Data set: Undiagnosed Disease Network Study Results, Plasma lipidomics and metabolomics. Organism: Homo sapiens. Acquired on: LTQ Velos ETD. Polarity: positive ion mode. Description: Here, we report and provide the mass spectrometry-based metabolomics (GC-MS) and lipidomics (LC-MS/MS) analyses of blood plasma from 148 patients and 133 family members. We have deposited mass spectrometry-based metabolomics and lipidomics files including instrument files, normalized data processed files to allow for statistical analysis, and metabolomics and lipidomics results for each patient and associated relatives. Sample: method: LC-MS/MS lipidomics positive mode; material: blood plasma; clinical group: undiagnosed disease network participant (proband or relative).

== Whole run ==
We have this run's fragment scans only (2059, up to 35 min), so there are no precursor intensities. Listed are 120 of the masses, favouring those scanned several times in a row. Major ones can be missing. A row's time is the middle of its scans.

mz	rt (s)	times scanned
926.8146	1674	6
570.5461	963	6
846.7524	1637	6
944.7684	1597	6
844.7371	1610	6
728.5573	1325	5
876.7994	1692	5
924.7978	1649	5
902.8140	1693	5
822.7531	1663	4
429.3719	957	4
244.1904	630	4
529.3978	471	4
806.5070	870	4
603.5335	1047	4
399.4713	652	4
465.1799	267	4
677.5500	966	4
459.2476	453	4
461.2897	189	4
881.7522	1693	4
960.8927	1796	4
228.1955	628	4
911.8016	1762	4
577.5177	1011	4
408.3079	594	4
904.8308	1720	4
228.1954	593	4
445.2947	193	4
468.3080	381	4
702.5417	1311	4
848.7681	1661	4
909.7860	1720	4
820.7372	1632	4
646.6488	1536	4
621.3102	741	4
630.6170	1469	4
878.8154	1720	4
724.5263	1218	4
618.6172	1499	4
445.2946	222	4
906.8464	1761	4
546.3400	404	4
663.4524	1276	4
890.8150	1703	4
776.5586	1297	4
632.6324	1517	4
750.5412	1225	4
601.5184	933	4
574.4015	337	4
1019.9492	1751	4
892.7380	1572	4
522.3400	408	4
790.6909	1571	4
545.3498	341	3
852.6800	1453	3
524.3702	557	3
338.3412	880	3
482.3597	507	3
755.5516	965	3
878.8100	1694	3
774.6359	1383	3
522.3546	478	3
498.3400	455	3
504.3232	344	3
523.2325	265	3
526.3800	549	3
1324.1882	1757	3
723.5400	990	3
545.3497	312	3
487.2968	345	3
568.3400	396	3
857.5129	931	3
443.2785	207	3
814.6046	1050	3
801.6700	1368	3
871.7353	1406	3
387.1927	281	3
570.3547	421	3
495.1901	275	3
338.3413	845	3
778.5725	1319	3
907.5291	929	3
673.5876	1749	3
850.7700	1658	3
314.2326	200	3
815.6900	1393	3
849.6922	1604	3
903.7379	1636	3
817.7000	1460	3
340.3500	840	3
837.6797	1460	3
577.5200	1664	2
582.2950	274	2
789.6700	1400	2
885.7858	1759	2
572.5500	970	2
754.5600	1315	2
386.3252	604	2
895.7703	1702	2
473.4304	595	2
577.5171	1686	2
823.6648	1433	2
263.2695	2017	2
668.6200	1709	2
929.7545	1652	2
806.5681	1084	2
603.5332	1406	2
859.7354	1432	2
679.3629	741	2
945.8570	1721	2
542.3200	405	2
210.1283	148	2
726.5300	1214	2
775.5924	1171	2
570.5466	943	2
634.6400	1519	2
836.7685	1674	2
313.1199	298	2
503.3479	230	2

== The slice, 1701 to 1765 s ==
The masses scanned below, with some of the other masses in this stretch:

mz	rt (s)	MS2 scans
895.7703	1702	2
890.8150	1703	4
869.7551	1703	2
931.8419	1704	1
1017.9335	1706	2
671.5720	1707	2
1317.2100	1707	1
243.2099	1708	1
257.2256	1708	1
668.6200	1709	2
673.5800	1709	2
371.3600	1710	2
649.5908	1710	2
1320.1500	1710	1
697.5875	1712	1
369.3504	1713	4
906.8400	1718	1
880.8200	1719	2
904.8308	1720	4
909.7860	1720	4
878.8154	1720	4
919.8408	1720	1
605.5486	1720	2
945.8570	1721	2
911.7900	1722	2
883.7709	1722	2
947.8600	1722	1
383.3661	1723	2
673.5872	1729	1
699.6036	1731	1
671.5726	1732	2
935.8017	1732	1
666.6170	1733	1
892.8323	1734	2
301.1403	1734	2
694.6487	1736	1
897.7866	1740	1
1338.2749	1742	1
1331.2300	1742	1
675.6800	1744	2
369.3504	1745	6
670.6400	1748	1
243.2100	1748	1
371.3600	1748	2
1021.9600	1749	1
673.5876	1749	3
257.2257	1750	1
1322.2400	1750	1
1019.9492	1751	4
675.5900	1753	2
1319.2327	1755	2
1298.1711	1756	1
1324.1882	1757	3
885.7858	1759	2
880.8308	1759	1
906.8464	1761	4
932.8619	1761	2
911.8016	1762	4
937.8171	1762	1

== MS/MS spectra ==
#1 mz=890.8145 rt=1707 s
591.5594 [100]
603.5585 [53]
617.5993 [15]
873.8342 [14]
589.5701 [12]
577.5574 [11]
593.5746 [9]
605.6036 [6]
Ion formula C56H108NO6+; adduct and structure open. Estimated probability 0.92. Class: Glycerolipids. This scan alone may not settle the call.
Fragment ions: 603.5585 C39H73NO3+•

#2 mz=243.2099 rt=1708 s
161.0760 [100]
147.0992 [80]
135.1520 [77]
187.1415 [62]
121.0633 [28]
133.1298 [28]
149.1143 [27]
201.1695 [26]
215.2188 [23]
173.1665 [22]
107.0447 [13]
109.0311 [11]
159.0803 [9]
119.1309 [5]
Ion formula C18H27+; adduct and structure open. This scan alone may not settle the call. Much of the strong signal is not assigned to this ion.

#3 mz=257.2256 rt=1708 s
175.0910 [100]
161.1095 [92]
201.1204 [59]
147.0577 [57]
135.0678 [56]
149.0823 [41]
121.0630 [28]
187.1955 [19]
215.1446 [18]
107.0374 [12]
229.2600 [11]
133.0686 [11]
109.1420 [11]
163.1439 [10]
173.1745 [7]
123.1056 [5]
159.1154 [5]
Ion formula C19H29+; adduct and structure open. This scan alone may not settle the call. Much of the strong signal is not assigned to this ion.

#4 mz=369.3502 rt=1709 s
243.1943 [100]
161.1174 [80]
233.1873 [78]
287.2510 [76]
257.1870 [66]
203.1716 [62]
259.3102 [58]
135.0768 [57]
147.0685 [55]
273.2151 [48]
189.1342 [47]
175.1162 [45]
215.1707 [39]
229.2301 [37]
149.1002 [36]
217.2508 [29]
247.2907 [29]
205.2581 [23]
Ion formula C27H45+; adduct and structure open. This scan alone may not settle the call. Much of the strong signal is not assigned to this ion.

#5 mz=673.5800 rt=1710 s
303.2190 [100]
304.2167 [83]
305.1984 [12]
Ion formula probably C45H76NaO2+. The selected precursor is its M+2 isotope peak.

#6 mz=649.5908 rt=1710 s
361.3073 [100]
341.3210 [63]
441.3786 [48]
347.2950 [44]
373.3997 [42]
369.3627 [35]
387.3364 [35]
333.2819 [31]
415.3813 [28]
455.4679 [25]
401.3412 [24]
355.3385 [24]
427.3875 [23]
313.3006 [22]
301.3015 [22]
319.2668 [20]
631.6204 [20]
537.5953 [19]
Ion formula probably C45H77O2+. This scan alone may not settle the call. Much of the strong signal is not assigned to this ion.

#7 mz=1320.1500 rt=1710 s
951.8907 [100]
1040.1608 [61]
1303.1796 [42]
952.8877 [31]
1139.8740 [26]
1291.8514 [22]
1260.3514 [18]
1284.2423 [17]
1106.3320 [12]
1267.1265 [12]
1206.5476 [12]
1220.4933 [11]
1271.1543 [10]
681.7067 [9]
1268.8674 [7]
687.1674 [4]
Ion formula probably C90H152NaO4+. Another ion of the same compound would help confirm this.

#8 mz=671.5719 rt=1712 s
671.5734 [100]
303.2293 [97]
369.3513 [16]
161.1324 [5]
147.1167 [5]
Level 3: C45H76O2 | [M+Na]+ | CE 18:2 or isomer. Class: cholesteryl ester.
Fragment ions: 161.1324 C12H17+ | 303.2293 C18H32NaO2+ | 369.3513 C27H45+ | 671.5734 C45H76NaO2+ (precursor)

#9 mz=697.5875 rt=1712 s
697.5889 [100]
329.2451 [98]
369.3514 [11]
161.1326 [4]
Likely formula C47H78O2 ([M+Na]+, ion C47H78NaO2+). Estimated probability 0.95. Class: Steroids and steroid derivatives.
Fragment ions: 161.1326 C12H17+ | 329.2451 C20H34NaO2+ | 369.3514 C27H45+ | 697.5889 C47H78NaO2+ (precursor)

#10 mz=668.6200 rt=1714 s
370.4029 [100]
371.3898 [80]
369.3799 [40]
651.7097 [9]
Ion formula probably C41H82NO5+. This scan alone may not settle the call.

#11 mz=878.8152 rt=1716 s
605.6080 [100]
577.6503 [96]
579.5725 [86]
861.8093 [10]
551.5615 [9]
Ion formula probably C55H108NO6+. Estimated probability 0.85.
Fragment ions: 579.5725 C38H75O3+

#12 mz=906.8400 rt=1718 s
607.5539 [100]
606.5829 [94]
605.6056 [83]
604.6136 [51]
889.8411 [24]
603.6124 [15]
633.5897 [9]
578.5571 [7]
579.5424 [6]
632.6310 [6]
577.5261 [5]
Ion formula probably C57H110NO6+. The selected precursor is its M+2 isotope peak. Estimated probability 0.64.

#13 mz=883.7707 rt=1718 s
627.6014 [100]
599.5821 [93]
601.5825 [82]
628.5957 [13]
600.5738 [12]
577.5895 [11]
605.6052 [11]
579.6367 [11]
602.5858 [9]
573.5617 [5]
Ion formula C55H104NaO6+; adduct and structure open. This scan alone may not settle the call.

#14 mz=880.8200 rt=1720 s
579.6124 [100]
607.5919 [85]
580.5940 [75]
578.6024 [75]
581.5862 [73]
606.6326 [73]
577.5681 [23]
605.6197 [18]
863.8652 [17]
Ion formula probably C55H108NO6+. The selected precursor is its M+2 isotope peak.

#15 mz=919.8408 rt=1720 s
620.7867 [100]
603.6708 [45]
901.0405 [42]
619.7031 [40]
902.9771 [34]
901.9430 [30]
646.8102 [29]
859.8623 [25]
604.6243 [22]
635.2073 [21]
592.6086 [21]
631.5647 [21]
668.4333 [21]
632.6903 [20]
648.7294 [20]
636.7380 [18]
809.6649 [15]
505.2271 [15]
Ion formula probably C57H111N2O6+. Another ion of the same compound would help confirm this.

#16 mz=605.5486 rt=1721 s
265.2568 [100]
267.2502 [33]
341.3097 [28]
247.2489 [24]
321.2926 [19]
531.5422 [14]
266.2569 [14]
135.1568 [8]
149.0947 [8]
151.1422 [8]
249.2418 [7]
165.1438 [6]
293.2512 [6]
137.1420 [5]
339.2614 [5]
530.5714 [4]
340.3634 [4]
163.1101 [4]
Ion formula probably C39H73O4+.

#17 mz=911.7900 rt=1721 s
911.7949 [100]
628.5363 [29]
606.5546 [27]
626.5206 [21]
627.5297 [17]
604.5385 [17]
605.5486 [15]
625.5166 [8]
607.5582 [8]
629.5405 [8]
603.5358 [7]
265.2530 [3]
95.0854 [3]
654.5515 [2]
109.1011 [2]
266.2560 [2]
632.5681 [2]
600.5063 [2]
Ion formula probably C57H106NaO6+. The selected precursor is its M+2 isotope peak. Estimated probability 0.74.

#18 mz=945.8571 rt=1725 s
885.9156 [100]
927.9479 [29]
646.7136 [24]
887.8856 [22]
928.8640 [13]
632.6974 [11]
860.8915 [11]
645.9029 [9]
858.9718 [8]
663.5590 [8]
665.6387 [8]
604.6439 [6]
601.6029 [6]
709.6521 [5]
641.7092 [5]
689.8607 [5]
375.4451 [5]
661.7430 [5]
Ion formula probably C59H113N2O6+. Another ion of the same compound would help confirm this.

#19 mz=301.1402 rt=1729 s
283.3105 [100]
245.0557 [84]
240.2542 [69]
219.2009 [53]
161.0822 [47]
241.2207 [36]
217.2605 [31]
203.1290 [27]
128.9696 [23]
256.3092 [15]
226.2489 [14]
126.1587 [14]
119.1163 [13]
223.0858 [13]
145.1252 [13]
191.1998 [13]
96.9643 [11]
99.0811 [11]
Ion formula probably C16H22NaO4+. This scan alone may not settle the call. Much of the strong signal is not assigned to this ion.

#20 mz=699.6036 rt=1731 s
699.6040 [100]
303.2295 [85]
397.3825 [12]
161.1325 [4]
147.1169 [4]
Likely SE 29:1/18:2, CCCCCC=CCC=CCCCCCCCC(=O)OC1CCC2(C)C(=CCC3C2CCC2(C)C(C(C)CCC(CC)C(C)C)CCC32)C1 or a close isomer (C47H80O2, [M+Na]+). Estimated probability 0.79. Class: Steroids and steroid derivatives.
Fragment ions: 147.1169 C11H15+ | 161.1325 C12H17+ | 303.2295 C18H32NaO2+ | 397.3825 C29H49+ | 699.6040 C47H80NaO2+ (precursor)

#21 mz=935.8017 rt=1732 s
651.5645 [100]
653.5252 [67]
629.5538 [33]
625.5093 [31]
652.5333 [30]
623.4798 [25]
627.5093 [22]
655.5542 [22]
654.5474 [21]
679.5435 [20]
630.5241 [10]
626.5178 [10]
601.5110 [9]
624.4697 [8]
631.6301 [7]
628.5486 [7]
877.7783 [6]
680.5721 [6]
Ion formula C59H108NaO6+; adduct and structure open. This scan alone may not settle the call.

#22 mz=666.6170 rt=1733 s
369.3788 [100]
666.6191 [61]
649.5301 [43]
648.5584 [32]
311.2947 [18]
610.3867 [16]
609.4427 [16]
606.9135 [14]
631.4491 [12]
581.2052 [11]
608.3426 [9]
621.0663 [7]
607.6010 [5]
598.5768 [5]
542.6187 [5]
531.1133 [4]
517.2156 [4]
Ion formula probably C45H80NO2+. This scan alone may not settle the call. Much of the strong signal is not assigned to this ion.

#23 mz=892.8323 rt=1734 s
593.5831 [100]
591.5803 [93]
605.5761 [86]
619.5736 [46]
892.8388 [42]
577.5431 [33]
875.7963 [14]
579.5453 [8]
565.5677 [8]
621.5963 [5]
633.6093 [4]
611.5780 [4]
Ion formula C56H110NO6+; adduct and structure open. This scan alone may not settle the call.

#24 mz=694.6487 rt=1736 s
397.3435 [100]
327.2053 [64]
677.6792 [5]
Ion formula probably C47H84NO2+. This scan alone may not settle the call.

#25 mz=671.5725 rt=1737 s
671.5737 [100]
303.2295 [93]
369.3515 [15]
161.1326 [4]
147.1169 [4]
Tentatively the lipid CE 18:2 (C45H76O2, [M+Na]+). Estimated probability 0.58.
Fragment ions: 147.1169 C11H15+ | 161.1326 C12H17+ | 303.2295 C18H32NaO2+ | 369.3515 C27H45+ | 671.5737 C45H76NaO2+ (precursor)

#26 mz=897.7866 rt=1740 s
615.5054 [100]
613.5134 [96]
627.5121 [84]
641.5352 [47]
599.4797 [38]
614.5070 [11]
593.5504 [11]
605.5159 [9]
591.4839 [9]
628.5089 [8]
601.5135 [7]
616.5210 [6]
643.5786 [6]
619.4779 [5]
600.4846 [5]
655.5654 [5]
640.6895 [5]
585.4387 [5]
Ion formula probably C56H106NaO6+. This scan alone may not settle the call.

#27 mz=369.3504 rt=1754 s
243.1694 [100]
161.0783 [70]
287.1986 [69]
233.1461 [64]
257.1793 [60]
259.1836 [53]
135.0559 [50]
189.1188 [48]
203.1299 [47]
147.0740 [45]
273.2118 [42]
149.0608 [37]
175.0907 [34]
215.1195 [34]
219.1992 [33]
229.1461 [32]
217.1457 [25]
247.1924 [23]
Ion formula C27H45+; adduct and structure open. This scan alone may not settle the call. Much of the strong signal is not assigned to this ion.

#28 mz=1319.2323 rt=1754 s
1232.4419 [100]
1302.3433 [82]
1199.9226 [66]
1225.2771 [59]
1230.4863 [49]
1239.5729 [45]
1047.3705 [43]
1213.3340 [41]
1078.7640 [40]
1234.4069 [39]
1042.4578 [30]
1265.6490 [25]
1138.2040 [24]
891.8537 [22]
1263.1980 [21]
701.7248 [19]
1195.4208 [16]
Ion formula probably C90H160NO4+. Another ion of the same compound would help confirm this. Much of the strong signal is not assigned to this ion.

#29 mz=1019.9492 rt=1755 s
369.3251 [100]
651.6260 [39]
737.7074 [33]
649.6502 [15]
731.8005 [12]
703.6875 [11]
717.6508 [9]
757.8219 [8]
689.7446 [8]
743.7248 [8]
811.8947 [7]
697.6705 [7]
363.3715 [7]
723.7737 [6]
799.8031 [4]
Ion formula probably C72H123O2+. This scan alone may not settle the call. Much of the strong signal is not assigned to this ion.

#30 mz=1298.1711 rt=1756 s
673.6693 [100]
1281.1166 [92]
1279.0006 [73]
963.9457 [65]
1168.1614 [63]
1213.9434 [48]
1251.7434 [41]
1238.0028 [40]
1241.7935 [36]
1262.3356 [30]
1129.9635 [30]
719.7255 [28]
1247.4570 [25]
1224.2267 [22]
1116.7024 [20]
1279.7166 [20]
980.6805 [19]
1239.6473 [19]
Ion formula probably C90H153O4+. Another ion of the same compound would help confirm this.

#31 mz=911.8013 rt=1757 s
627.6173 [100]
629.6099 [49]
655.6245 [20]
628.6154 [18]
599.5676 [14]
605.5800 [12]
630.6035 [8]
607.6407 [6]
Ion formula C57H108NaO6+; adduct and structure open. This scan alone may not settle the call.

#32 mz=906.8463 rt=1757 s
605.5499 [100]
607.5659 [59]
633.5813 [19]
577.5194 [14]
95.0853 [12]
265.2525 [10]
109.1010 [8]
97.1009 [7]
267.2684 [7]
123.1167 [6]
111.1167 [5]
triacylglycerol; TG 54:1; C57H108O6; [M+NH4]+.
Fragment ions: 95.0853 C7H11+ | 97.1009 C7H13+ | 109.1010 C8H13+ | 111.1167 C8H15+ | 123.1167 C9H15+ | 265.2525 C18H33O+ | 267.2684 C18H35O+ | 577.5194 C37H69O4+ | 605.5499 C39H73O4+ | 607.5659 C39H75O4+ | 633.5813 C41H77O4+

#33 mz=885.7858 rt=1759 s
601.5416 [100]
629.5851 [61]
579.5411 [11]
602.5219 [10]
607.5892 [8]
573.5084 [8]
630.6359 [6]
Likely formula C55H106O6 ([M+Na]+, ion C55H106NaO6+). Estimated probability 0.92. Class: Glycerolipids. This scan alone may not settle the call.
Fragment ions: 573.5084 C34H69O6+ | 601.5416 C36H73O6+

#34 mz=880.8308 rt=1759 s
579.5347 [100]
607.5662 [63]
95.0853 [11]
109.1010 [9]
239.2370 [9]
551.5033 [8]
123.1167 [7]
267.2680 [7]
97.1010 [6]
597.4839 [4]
Appears at about the same time as scan 33, and the two masses fit one molecule, C55H106O6, as [M+Na]+ there and [M+NH4]+ here. triacylglycerol; TG 52:0; C55H106O6; [M+NH4]+.
Fragment ions: 95.0853 C7H11+ | 97.1010 C7H13+ | 109.1010 C8H13+ | 123.1167 C9H15+ | 239.2370 C16H31O+ | 267.2680 C18H35O+ | 551.5033 C35H67O4+ | 579.5347 C37H71O4+ | 607.5662 C39H75O4+

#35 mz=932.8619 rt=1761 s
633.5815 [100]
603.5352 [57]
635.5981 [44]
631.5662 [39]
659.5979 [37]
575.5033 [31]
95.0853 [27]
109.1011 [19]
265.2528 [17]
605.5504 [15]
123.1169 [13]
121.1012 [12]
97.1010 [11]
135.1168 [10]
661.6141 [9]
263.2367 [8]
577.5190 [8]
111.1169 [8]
triacylglycerol; TG 56:2; C59H110O6; [M+NH4]+.
Fragment ions: 95.0853 C7H11+ | 97.1010 C7H13+ | 109.1011 C8H13+ | 111.1169 C8H15+ | 121.1012 C9H13+ | 123.1169 C9H15+ | 135.1168 C10H15+ | 263.2367 C18H31O+ | 265.2528 C18H33O+ | 575.5033 C37H67O4+ | 577.5190 C37H69O4+ | 603.5352 C39H71O4+ | 605.5504 C39H73O4+ | 631.5662 C41H75O4+ | 633.5815 C41H77O4+ | 635.5981 C41H79O4+ | 659.5979 C43H79O4+ | 661.6141 C43H81O4+

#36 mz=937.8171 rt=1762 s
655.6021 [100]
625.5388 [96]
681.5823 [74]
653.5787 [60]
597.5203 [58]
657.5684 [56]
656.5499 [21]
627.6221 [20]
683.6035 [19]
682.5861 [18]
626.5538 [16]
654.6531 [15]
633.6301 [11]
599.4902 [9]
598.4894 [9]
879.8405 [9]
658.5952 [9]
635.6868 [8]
Appears at about the same time as scan 35, and together they fit one molecule, C59H110O6, as [M+NH4]+ there and [M+Na]+ here. The ion is then C59H110NaO6+.

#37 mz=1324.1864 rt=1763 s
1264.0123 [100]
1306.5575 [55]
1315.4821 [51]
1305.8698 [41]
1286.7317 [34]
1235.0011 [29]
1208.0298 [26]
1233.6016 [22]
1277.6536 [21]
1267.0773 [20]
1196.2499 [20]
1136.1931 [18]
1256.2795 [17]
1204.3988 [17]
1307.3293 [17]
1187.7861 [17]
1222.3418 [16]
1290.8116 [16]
Ion formula probably C90H156NaO4+. Another ion of the same compound would help confirm this.

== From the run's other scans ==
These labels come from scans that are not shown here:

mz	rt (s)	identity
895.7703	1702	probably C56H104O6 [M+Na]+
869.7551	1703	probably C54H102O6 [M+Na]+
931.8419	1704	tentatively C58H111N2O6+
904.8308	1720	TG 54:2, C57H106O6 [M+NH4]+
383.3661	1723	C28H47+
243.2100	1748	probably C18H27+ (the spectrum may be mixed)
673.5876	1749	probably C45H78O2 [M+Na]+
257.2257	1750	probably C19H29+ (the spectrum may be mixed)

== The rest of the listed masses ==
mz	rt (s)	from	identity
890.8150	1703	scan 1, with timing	probably [M+NH4]+ of the molecule that gives 895.7703 (C56H104O6)
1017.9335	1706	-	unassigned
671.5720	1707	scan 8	tentatively CE 18:2 or an isomer, C45H76O2 [M+Na]+
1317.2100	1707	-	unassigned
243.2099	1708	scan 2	probably C18H27+ (the spectrum may be mixed)
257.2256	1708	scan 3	probably C19H29+ (the spectrum may be mixed)
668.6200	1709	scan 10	tentatively C41H82NO5+
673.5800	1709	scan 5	perhaps an isotope peak of C45H76NaO2+
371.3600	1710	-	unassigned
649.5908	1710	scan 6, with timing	probably [M+H]+ of the molecule that gives 671.5720 (tentatively CE 18:2 or an isomer)
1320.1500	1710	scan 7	tentatively C90H152NaO4+
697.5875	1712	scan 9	probably C47H78O2 [M+Na]+
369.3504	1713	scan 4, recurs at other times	probably C27H45+ (the spectrum may be mixed) (perhaps background, or a peak's tail)
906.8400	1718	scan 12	perhaps an isotope peak of C57H110NO6+
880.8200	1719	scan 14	perhaps an isotope peak of C55H108NO6+
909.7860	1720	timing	probably [M+Na]+ of the molecule that gives 904.8308 (TG 54:2)
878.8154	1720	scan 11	tentatively C55H108NO6+
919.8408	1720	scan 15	tentatively C57H111N2O6+
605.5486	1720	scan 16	tentatively C39H73O4+
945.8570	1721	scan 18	tentatively C59H113N2O6+
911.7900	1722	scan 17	perhaps an isotope peak of C57H106NaO6+
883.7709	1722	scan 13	probably C55H104NaO6+
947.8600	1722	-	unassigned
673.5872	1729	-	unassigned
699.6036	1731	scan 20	likely SE 29:1/18:2 or an isomer, C47H80O2 [M+Na]+
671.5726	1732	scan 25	tentatively CE 18:2, C45H76O2 [M+Na]+
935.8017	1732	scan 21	probably C59H108NaO6+
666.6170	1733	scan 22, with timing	probably [M+NH4]+ of the molecule that gives 671.5726 (tentatively CE 18:2)
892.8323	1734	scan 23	probably C56H110NO6+
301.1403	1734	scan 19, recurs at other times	tentatively C16H22NaO4+ (the spectrum may be mixed) (perhaps background, or a peak's tail)
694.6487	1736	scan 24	tentatively C47H84NO2+
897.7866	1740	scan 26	tentatively C56H106NaO6+
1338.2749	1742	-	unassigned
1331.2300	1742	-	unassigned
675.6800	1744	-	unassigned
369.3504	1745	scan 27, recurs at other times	probably C27H45+ (the spectrum may be mixed) (perhaps background, or a peak's tail)
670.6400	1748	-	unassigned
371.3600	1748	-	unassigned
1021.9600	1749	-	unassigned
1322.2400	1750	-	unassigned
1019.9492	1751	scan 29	tentatively C72H123O2+ (the spectrum may be mixed)
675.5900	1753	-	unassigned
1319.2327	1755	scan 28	tentatively C90H160NO4+ (the spectrum may be mixed)
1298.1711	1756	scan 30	tentatively C90H153O4+
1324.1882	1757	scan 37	tentatively C90H156NaO4+
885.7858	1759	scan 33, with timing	probably [M+Na]+ of the molecule that gives 880.8308 (TG 52:0)
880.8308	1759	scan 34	TG 52:0, C55H106O6 [M+NH4]+
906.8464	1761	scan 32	TG 54:1, C57H108O6 [M+NH4]+
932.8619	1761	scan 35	TG 56:2, C59H110O6 [M+NH4]+
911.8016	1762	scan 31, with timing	probably [M+Na]+ of the molecule that gives 906.8464 (TG 54:1)
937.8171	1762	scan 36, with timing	probably [M+Na]+ of the molecule that gives 932.8619 (TG 56:2)

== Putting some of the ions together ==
- At 1702 s, 2 masses probably come from one molecule, C56H104O6: 895.7703 [M+Na]+ and 890.8150 [M+NH4]+.
- At 1707 s, 2 masses probably come from one molecule, tentatively CE 18:2 or an isomer (C45H76O2): 671.5720 [M+Na]+ and 649.5908 [M+H]+.
- At 1720 s, 2 masses probably come from one molecule, TG 54:2 (C57H106O6): 904.8308 [M+NH4]+ and 909.7860 [M+Na]+.
- At 1732 s, 2 masses probably come from one molecule, tentatively CE 18:2 (C45H76O2): 671.5726 [M+Na]+ and 666.6170 [M+NH4]+.
- At 1759 s, 2 masses probably come from one molecule, TG 52:0 (C55H106O6): 880.8308 [M+NH4]+ and 885.7858 [M+Na]+.
- At 1761 s, 2 masses probably come from one molecule, TG 54:1 (C57H108O6): 906.8464 [M+NH4]+ and 911.8016 [M+Na]+.
- At 1761 s, 2 masses probably come from one molecule, TG 56:2 (C59H110O6): 932.8619 [M+NH4]+ and 937.8171 [M+Na]+.